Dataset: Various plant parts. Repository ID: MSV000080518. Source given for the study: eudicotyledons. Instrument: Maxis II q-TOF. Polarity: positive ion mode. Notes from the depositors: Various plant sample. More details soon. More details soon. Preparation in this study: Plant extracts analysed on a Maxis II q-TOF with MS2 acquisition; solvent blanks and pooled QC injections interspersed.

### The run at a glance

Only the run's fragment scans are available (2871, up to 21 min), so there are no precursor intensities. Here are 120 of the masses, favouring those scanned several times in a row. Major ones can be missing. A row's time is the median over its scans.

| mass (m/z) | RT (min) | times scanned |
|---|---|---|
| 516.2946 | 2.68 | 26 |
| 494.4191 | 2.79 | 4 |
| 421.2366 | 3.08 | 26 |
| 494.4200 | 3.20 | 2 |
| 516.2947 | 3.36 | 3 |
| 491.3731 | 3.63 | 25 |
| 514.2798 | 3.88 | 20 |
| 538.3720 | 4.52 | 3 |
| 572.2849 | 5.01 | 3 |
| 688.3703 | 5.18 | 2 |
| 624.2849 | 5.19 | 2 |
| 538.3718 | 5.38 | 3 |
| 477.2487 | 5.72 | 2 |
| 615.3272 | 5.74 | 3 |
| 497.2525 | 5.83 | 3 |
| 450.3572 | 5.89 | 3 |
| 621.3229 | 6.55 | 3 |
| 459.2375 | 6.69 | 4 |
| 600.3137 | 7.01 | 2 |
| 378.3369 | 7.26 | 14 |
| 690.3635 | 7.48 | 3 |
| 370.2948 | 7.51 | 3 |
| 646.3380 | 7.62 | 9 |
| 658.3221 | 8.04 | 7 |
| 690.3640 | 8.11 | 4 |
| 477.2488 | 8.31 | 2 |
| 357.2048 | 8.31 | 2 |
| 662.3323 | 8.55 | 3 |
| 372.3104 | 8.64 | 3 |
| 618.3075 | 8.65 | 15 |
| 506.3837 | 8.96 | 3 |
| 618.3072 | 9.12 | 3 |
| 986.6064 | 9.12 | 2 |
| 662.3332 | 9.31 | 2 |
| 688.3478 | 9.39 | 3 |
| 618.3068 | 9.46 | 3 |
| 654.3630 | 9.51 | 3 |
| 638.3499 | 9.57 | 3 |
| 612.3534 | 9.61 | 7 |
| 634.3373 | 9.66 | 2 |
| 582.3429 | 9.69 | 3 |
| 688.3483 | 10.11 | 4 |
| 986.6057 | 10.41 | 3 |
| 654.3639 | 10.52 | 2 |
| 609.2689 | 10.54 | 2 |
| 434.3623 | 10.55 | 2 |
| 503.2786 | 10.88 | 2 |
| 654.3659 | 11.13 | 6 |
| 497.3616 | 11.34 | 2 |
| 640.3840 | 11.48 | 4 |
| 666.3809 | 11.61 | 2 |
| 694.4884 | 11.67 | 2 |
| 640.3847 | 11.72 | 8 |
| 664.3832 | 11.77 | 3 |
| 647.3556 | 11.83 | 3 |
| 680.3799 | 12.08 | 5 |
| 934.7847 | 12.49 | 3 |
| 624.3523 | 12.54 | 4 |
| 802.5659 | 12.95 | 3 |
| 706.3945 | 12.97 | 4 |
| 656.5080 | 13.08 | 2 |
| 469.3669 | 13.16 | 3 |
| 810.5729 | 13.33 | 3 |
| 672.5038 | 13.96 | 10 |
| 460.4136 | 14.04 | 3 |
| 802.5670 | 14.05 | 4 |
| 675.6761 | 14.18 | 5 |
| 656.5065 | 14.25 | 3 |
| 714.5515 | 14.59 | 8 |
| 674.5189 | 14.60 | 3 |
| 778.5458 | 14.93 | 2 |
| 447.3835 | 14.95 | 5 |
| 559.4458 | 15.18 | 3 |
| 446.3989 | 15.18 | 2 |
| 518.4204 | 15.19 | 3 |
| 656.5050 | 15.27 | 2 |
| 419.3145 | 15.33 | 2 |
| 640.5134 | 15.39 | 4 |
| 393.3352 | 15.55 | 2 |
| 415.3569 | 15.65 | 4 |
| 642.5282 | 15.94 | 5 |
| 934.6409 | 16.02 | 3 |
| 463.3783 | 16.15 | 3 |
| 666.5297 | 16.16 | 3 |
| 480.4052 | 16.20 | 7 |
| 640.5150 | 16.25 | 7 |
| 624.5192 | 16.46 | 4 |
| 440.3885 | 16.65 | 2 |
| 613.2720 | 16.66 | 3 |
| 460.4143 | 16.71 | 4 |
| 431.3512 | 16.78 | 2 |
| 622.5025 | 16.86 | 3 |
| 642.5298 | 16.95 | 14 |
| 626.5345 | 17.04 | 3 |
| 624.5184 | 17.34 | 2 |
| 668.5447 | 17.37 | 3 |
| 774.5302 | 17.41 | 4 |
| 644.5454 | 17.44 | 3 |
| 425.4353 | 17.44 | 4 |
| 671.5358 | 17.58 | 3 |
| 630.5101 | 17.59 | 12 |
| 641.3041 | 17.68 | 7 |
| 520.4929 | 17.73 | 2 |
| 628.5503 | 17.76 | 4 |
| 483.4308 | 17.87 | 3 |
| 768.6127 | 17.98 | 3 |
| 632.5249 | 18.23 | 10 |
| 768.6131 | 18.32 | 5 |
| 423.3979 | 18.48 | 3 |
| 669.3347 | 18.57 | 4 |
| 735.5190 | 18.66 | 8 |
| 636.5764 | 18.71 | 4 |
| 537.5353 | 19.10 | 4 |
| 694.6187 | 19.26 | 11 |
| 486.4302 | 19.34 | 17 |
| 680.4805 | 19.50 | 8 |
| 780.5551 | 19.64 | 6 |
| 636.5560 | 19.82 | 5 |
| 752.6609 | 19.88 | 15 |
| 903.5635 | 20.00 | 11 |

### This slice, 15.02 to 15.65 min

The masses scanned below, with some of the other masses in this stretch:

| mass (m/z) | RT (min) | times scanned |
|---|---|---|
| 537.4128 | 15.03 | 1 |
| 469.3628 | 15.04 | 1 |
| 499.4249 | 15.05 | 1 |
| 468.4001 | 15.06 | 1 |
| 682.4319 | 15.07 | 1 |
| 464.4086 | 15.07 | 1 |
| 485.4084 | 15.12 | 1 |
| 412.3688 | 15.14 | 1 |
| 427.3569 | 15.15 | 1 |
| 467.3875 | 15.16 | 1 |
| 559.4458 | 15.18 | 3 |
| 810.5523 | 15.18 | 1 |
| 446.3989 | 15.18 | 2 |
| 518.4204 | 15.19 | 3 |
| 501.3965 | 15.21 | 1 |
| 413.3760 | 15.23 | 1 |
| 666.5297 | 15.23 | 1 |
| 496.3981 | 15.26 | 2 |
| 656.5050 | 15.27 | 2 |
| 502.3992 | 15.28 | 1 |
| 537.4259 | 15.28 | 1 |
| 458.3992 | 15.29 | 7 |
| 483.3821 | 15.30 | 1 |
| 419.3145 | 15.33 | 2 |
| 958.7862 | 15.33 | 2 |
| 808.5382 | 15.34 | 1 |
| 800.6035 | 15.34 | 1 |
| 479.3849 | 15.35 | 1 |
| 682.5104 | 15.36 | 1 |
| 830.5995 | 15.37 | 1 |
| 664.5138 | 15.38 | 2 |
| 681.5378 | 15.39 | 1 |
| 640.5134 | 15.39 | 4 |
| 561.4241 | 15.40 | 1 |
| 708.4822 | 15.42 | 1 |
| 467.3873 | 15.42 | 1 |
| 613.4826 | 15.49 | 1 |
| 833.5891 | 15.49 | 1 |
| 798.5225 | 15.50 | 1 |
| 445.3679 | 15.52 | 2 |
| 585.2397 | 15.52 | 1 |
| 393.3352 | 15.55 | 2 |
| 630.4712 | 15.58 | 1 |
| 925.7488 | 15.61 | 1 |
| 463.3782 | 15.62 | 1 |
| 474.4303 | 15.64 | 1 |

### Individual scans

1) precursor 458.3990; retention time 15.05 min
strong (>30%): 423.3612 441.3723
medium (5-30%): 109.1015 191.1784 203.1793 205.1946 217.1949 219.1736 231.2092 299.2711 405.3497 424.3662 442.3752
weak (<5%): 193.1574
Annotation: Composition C30H52NO2+; not identified further.
Peak assignments: m/z 441.3723 C30H49O2+ | m/z 423.3612 C30H47O+ | m/z 405.3497 C30H45+ | m/z 299.2711 C22H35+ | m/z 231.2092 C17H27+ | m/z 219.1736 C15H23O+ | m/z 217.1949 C16H25+ | m/z 205.1946 C15H25+ | m/z 203.1793 C15H23+ | m/z 193.1574 C13H21O+ | m/z 191.1784 C14H23+ | m/z 109.1015 C8H13+

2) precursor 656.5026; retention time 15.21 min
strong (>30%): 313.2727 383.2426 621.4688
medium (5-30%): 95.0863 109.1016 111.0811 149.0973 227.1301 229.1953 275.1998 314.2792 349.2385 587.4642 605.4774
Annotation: Fragments with one fitting formula: 111.0811 C7H11O+, 109.1016 C8H13+.

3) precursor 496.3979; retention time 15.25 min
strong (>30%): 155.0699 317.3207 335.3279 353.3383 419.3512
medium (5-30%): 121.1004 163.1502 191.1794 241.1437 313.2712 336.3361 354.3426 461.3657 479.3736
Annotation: C29H54NO5+; most likely C29H50O5 as [M+NH4]+. No structure assigned.
Peak assignments: m/z 479.3736 C29H51O5+ | m/z 419.3512 C27H47O3+ | m/z 353.3383 C23H45O2+ | m/z 335.3279 C23H43O+ | m/z 317.3207 C23H41+ | m/z 313.2712 C19H37O3+ | m/z 241.1437 C13H21O4+ | m/z 191.1794 C14H23+ | m/z 155.0699 C8H11O3+

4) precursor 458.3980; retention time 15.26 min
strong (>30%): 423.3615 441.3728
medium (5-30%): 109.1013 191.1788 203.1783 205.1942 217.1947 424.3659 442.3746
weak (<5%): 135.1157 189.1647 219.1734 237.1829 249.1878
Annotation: Composition C30H52NO2+; not identified further.
Peak assignments: m/z 441.3728 C30H49O2+ | m/z 423.3615 C30H47O+ | m/z 237.1829 C15H25O2+ | m/z 219.1734 C15H23O+ | m/z 217.1947 C16H25+ | m/z 205.1942 C15H25+ | m/z 203.1783 C15H23+ | m/z 191.1788 C14H23+ | m/z 135.1157 C10H15+ | m/z 109.1013 C8H13+

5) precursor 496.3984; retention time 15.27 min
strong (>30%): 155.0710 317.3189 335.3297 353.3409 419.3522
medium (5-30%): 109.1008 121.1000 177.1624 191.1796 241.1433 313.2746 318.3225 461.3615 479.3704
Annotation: C29H54NO5+; most likely C29H50O5 as [M+NH4]+. No structure assigned.
Peak assignments: m/z 479.3704 C29H51O5+ | m/z 461.3615 C29H49O4+ | m/z 419.3522 C27H47O3+ | m/z 353.3409 C23H45O2+ | m/z 335.3297 C23H43O+ | m/z 317.3189 C23H41+ | m/z 313.2746 C19H37O3+ | m/z 241.1433 C13H21O4+ | m/z 191.1796 C14H23+ | m/z 177.1624 C13H21+ | m/z 109.1008 C8H13+

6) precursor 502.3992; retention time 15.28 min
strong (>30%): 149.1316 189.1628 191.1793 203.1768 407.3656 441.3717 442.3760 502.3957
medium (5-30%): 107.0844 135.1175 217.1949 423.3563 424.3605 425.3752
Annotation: Neutral losses: C2H4O2 to 442.3760. Fragments with one fitting formula: 149.1316 C11H17+, 107.0844 C8H11+.

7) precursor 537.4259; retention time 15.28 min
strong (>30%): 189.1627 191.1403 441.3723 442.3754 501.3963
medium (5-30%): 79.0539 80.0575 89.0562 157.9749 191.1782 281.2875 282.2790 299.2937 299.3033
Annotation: Composition C31H57N2O5+; not identified further. This ion alone may not settle the call.
Peak assignments: m/z 441.3723 C30H49O2+ | m/z 299.3033 C18H39N2O+ | m/z 299.2937 C19H39O2+ | m/z 282.2790 C18H36NO+ | m/z 191.1782 C14H23+ | m/z 189.1627 C14H21+ | m/z 79.0539 C6H7+

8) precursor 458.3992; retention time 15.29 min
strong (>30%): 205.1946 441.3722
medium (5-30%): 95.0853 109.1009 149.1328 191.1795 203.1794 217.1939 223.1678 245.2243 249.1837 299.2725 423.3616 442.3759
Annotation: Composition C30H52NO2+; not identified further.
Peak assignments: m/z 441.3722 C30H49O2+ | m/z 423.3616 C30H47O+ | m/z 299.2725 C22H35+ | m/z 249.1837 C16H25O2+ | m/z 245.2243 C18H29+ | m/z 223.1678 C14H23O2+ | m/z 217.1939 C16H25+ | m/z 205.1946 C15H25+ | m/z 203.1794 C15H23+ | m/z 191.1795 C14H23+ | m/z 149.1328 C11H17+ | m/z 109.1009 C8H13+ | m/z 95.0853 C7H11+

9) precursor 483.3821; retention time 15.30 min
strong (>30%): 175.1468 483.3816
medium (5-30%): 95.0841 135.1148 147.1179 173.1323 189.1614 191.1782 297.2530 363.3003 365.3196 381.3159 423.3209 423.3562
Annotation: Composition C32H51O3+; not identified further.

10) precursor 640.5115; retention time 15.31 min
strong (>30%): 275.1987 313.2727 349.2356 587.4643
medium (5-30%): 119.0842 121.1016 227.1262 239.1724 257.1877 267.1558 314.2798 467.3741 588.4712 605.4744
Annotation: Ion formula probably C37H70NO7+.
Peak assignments: m/z 605.4744 C37H65O6+ | m/z 588.4712 C37H64O5+• | m/z 587.4643 C37H63O5+ | m/z 467.3741 C28H51O5+ | m/z 349.2356 C21H33O4+ | m/z 313.2727 C19H37O3+ | m/z 275.1987 C18H27O2+ | m/z 257.1877 C18H25O+ | m/z 227.1262 C12H19O4+ | m/z 119.0842 C9H11+

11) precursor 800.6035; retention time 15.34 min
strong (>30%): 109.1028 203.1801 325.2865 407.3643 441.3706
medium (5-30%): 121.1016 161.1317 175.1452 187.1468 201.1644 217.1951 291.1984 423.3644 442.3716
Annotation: Ion formula probably C48H82NO8+.
Peak assignments: m/z 441.3706 C30H49O2+ | m/z 407.3643 C30H47+ | m/z 325.2865 C24H37+ | m/z 291.1984 C21H25N+• | m/z 217.1951 C16H25+ | m/z 201.1644 C15H21+ | m/z 187.1468 C14H19+ | m/z 161.1317 C12H17+

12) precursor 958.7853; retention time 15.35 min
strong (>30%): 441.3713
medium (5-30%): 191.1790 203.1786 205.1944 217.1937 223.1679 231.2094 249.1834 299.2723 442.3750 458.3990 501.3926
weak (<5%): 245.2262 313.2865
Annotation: Ion formula probably C63H105O6+.

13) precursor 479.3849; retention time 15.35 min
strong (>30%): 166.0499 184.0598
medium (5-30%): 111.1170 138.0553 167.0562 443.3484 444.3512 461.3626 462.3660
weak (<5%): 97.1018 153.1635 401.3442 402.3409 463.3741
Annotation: Composition C31H52NaO2+; not identified further. This ion alone may not settle the call. Some main peaks are unassigned, so the spectrum may be mixed.

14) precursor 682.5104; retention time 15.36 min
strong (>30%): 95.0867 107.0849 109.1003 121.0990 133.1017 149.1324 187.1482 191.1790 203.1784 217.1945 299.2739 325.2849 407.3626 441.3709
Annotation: Fragments with one fitting formula: 149.1324 C11H17+, 109.1003 C8H13+, 107.0849 C8H11+.

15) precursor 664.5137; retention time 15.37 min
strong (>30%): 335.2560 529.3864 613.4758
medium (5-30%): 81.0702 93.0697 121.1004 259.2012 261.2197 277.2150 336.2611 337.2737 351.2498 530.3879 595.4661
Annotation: Ion formula probably C39H70NO7+.

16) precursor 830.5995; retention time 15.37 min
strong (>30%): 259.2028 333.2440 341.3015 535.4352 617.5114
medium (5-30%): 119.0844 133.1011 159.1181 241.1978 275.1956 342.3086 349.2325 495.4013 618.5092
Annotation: Fragments with one fitting formula: 119.0844 C9H11+.

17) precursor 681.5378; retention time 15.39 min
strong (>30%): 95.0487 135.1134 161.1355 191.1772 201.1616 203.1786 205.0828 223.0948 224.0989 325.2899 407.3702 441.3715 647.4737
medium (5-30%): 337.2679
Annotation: Ion formula probably C39H73N2O7+. This ion alone may not settle the call.

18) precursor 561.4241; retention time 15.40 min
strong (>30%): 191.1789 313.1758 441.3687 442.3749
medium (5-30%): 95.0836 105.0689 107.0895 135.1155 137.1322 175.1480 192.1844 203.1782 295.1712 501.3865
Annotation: Fragments with one fitting formula: 137.1322 C10H17+, 135.1155 C10H15+, 105.0689 C8H9+.

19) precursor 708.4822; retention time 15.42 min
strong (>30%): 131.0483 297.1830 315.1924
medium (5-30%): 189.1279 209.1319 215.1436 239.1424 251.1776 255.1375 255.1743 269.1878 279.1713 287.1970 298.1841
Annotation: Unknown.

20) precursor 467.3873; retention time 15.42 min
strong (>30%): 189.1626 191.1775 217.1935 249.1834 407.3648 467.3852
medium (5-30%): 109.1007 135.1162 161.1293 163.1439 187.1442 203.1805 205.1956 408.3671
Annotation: Composition C32H51O2+; not identified further.
Peak assignments: m/z 467.3852 precursor | m/z 407.3648 C30H47+ | m/z 249.1834 C16H25O2+ | m/z 217.1935 C16H25+ | m/z 205.1956 C15H25+ | m/z 191.1775 C14H23+ | m/z 189.1626 C14H21+ | m/z 135.1162 C10H15+ | m/z 109.1007 C8H13+

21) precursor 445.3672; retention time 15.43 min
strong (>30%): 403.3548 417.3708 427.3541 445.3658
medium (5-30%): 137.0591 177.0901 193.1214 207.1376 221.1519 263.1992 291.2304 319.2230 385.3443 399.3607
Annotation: Composition C29H49O3+; not identified further.
Peak assignments: m/z 445.3658 precursor | m/z 427.3541 C29H47O2+ | m/z 417.3708 C28H49O2+ | m/z 403.3548 C27H47O2+ | m/z 399.3607 C28H47O+ | m/z 385.3443 C27H45O+ | m/z 291.2304 C19H31O2+ | m/z 263.1992 C17H27O2+ | m/z 221.1519 C14H21O2+ | m/z 207.1376 C13H19O2+ | m/z 193.1214 C12H17O2+ | m/z 177.0901 C11H13O2+ | m/z 137.0591 C8H9O2+

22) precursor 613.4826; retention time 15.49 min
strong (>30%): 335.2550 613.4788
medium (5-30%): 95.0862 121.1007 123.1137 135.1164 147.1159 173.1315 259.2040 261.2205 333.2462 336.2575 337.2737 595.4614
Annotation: C39H65O5+; most likely C39H64O5 as [M+H]+. No structure assigned. Likely class: Glycerolipids.
Peak assignments: m/z 613.4788 precursor | m/z 337.2737 C21H37O3+ | m/z 335.2550 C21H35O3+ | m/z 261.2205 C18H29O+ | m/z 259.2040 C18H27O+ | m/z 173.1315 C13H17+ | m/z 147.1159 C11H15+ | m/z 135.1164 C10H15+ | m/z 95.0862 C7H11+

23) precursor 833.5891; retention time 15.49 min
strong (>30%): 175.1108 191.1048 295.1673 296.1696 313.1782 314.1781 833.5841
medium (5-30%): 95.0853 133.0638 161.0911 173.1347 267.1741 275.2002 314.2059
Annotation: Fragments with one fitting formula: 161.0911 C6H13N2O3+, 95.0853 C7H11+.

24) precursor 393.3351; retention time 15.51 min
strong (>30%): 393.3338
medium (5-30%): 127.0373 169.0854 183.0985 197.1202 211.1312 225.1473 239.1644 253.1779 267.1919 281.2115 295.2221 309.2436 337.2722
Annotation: Ion formula probably C25H45O3+. A better scan would help confirm this.

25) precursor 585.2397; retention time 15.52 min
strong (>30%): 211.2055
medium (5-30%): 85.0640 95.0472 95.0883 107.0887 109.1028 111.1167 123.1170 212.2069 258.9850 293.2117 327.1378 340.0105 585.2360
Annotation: Fragments with one fitting formula: 123.1170 C9H15+, 111.1167 C8H15+.

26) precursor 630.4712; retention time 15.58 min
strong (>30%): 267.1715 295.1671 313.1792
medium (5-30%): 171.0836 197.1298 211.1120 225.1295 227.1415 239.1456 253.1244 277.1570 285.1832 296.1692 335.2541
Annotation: Ion formula probably C38H64NO6+.
Peak assignments: m/z 313.1792 C20H25O3+ | m/z 295.1671 C20H23O2+ | m/z 285.1832 C19H25O2+ | m/z 277.1570 C20H21O+ | m/z 227.1415 C16H19O+ | m/z 211.1120 C15H15O+

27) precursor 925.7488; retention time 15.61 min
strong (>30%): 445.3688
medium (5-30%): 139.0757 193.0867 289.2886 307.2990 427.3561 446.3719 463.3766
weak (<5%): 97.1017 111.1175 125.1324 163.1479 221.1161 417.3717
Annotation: Composition C58H101O8+; not identified further.
Peak assignments: m/z 463.3766 C29H51O4+ | m/z 445.3688 C29H49O3+ | m/z 427.3561 C29H47O2+ | m/z 307.2990 C21H39O+ | m/z 289.2886 C21H37+ | m/z 139.0757 C8H11O2+

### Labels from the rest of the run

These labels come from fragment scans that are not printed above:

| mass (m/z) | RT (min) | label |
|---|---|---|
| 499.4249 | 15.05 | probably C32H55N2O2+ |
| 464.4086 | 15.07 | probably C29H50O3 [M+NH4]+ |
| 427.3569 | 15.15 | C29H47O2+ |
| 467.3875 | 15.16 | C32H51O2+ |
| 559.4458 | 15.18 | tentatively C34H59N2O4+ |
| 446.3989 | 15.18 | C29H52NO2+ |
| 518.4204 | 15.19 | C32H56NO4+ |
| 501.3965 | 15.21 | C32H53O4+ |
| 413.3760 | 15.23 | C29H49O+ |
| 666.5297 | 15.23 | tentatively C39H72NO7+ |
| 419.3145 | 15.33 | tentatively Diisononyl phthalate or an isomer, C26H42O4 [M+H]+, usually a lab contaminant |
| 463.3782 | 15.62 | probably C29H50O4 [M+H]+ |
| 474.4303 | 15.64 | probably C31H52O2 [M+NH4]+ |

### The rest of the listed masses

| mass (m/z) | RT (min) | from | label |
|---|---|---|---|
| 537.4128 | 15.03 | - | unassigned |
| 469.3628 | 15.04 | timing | probably [M+Na]+ of the molecule that gives 464.4086 (C29H50O3) |
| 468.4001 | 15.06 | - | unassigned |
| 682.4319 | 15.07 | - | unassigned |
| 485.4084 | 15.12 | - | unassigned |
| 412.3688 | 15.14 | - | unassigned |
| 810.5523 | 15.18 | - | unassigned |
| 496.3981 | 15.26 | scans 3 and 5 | probably C29H50O5 [M+NH4]+ |
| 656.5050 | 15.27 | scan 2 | unassigned |
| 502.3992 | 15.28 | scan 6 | unassigned |
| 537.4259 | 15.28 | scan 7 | probably C31H57N2O5+ |
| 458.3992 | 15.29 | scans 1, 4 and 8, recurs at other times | C30H52NO2+ (perhaps background, or a peak's tail) |
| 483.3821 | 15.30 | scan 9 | probably C32H51O3+ |
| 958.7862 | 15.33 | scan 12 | perhaps an isotope peak of C63H105O6+ |
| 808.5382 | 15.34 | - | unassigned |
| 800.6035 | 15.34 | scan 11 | tentatively C48H82NO8+ |
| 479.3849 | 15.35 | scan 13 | probably C31H52NaO2+ (the spectrum may be mixed) |
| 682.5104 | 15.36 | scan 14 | unassigned |
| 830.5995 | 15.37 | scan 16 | unassigned |
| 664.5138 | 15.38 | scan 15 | tentatively C39H70NO7+ |
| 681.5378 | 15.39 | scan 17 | tentatively C39H73N2O7+ |
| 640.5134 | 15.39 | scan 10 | tentatively C37H70NO7+ |
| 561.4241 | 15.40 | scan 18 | unassigned |
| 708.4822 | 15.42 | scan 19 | unassigned |
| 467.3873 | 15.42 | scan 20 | C32H51O2+ |
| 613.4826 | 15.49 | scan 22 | probably C39H64O5 [M+H]+ |
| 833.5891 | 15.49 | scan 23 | unassigned |
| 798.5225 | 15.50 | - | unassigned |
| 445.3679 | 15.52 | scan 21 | C29H49O3+ |
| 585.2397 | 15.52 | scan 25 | unassigned |
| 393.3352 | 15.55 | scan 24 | tentatively C25H45O3+ |
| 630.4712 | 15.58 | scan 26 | tentatively C38H64NO6+ |
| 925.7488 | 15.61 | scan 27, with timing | probably [2M+H]+ of the molecule that gives 463.3782 (C29H50O4) |

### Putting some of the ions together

- At 15.07 min, 2 masses probably come from one molecule, C29H50O3: 464.4086 [M+NH4]+ and 469.3628 [M+Na]+.
- At 15.62 min, 2 masses probably come from one molecule, C29H50O4: 463.3782 [M+H]+ and 925.7488 [2M+H]+.